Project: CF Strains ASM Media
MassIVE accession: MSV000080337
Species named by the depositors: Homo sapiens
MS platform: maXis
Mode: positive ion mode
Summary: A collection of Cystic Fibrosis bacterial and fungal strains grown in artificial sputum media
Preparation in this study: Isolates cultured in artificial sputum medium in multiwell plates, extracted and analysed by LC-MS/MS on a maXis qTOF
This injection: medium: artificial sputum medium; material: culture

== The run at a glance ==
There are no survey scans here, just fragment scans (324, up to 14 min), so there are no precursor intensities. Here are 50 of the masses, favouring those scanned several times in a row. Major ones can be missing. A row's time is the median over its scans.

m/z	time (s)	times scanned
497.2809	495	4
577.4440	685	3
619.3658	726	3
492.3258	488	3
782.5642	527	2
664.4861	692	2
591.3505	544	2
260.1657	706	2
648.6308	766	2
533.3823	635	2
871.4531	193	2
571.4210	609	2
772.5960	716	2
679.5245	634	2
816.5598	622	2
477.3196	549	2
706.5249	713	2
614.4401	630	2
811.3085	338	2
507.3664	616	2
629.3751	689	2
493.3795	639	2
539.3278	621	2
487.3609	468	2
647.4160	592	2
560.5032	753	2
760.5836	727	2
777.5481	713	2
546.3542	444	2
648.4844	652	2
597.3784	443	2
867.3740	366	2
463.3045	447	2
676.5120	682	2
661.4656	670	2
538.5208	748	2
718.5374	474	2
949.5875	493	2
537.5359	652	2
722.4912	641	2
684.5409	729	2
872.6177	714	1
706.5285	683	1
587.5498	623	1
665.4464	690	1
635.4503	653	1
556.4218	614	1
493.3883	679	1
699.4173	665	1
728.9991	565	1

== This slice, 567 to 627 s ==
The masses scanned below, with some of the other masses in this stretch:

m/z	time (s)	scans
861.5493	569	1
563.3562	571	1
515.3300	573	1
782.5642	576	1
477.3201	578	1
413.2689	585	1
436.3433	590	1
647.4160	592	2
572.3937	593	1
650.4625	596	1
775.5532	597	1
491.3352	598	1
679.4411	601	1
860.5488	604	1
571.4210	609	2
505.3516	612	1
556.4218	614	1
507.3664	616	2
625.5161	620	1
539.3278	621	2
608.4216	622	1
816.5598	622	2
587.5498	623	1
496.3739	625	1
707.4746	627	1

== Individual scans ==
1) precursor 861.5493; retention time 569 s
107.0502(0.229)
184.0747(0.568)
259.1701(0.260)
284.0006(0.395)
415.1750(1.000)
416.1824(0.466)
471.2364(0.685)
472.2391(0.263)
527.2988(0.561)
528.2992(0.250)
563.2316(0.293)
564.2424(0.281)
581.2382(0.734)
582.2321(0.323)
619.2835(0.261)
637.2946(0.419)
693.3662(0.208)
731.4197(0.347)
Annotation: Fragments with one fitting formula: 107.0502 C7H7O+. Formula: undetermined. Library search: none.

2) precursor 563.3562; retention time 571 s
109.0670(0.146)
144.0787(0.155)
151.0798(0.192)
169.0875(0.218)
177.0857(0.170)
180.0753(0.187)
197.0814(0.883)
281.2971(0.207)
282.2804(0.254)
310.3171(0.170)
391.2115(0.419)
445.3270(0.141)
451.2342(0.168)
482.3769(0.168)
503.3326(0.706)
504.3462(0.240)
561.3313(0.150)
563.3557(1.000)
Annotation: Best ion formula, uncertain: C30H52NaO8+.
Assigned peaks: 197.0814: C10H13O4+ | 391.2115: C20H32NaO6+ | 445.3270: C26H46NaO4+ | 451.2342: C22H36NaO8+ | 503.3326: C28H48NaO6+ | 563.3557: precursor

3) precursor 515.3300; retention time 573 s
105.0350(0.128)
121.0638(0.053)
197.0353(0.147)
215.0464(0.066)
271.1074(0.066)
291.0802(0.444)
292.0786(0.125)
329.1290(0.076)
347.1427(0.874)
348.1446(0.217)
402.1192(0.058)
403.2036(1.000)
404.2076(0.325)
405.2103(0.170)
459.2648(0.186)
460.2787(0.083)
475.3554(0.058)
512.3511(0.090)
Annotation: C31H48O4P+; most likely C31H47O4P as [M+H]+. No structure assigned.
Possible structures for C31H47O4P [M+H]+ (probability): CC(=O)CP(=O)(Oc1ccc(C(C)(C)C)cc1C(C)(C)C)Oc1ccc(C(C)(C)C)cc1C(C)(C)C (in silico): 0.06 | CC(C)(C)c1cc2c(c(C(C)(C)C)c1)OP(=O)(O)Oc1c(cc(C(C)(C)C)cc1C(C)(C)C)CCC2: 0.06 | other: 0.88
Assigned peaks: 121.0638: C8H9O+ | 197.0353: C9H10O3P+ | 215.0464: C9H12O4P+ | 271.1074: C13H20O4P+ | 291.0802: C15H16O4P+ | 329.1290: C19H22O3P+ | 347.1427: C19H24O4P+ | 403.2036: C23H32O4P+ | 459.2648: C27H40O4P+

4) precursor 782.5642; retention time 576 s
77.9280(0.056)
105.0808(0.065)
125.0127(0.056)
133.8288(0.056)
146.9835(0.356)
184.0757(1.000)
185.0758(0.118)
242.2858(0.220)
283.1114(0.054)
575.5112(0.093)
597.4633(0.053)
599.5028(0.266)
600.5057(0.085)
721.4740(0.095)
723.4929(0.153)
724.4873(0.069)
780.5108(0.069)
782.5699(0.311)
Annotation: Best ion formula, uncertain: C42H82NNaO8P+. Class: Glycerophospholipids.
Assigned peaks: 146.9835: C4H4O4P+ | 184.0757: C12H10NO+ | 242.2858: C16H36N+ | 723.4929: C39H73NaO8P+ | 724.4873: C38H72NNaO8P+ | 782.5699: precursor

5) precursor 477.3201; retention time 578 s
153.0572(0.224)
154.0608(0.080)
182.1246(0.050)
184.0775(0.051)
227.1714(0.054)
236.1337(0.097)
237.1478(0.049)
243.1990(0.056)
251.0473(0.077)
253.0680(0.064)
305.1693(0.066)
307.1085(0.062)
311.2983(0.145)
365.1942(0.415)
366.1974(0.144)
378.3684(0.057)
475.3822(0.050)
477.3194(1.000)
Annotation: Formula: undetermined. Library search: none.

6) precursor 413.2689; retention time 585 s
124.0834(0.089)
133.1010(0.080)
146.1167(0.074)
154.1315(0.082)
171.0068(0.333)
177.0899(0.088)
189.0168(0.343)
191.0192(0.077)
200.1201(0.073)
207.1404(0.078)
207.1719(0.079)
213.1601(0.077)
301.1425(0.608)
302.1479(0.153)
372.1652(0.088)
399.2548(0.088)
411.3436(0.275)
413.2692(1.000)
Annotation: C24H38NaO4+; most likely C24H38O4 as [M+Na]+. No structure assigned.

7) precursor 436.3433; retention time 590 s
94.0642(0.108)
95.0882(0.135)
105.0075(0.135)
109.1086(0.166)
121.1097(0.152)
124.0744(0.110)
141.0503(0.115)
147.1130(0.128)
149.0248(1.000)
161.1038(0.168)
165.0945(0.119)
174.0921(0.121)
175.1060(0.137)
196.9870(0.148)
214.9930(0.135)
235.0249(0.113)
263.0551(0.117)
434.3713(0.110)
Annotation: Best ion formula, uncertain: C26H46NO4+.

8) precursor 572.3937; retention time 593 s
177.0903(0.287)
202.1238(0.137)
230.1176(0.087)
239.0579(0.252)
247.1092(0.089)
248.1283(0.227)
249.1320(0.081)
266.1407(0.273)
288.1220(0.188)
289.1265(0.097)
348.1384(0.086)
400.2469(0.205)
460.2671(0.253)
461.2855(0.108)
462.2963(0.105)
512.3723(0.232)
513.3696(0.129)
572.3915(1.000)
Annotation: Precursor loses C2H4O2 to 512.3723. Formula: undetermined. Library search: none.

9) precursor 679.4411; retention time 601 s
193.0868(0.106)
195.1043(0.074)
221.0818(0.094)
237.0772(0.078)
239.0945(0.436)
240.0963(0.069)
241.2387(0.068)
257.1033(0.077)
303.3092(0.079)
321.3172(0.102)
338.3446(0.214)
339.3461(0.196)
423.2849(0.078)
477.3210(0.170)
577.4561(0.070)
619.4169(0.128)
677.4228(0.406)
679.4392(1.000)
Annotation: Precursor loses C2H4O2 to 619.4169. Formula: undetermined. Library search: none.

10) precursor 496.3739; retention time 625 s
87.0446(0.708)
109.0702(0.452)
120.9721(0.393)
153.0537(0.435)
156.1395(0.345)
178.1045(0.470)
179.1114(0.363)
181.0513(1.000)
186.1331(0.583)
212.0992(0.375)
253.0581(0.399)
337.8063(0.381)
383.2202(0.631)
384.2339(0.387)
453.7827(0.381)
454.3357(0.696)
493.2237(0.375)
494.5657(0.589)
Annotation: Best ion formula, uncertain: C30H51NNaO3+. Another ion of the same compound would help confirm this.

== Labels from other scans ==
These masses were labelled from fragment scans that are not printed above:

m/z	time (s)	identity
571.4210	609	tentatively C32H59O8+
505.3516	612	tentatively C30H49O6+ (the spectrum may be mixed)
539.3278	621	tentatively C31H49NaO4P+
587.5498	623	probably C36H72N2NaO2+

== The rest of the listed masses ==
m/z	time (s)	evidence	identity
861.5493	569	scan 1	unlabelled
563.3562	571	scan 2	tentatively C30H52NaO8+
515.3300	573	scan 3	probably C31H47O4P [M+H]+
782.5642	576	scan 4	tentatively C42H82NNaO8P+
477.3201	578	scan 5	unlabelled
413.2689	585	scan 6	probably C24H38O4 [M+Na]+
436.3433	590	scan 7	tentatively C26H46NO4+
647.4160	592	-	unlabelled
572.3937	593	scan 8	unlabelled
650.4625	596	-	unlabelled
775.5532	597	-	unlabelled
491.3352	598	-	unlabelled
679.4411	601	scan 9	unlabelled
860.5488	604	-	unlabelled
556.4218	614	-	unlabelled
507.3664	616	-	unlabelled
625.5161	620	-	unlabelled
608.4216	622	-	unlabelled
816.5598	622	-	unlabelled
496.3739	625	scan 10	tentatively C30H51NNaO3+
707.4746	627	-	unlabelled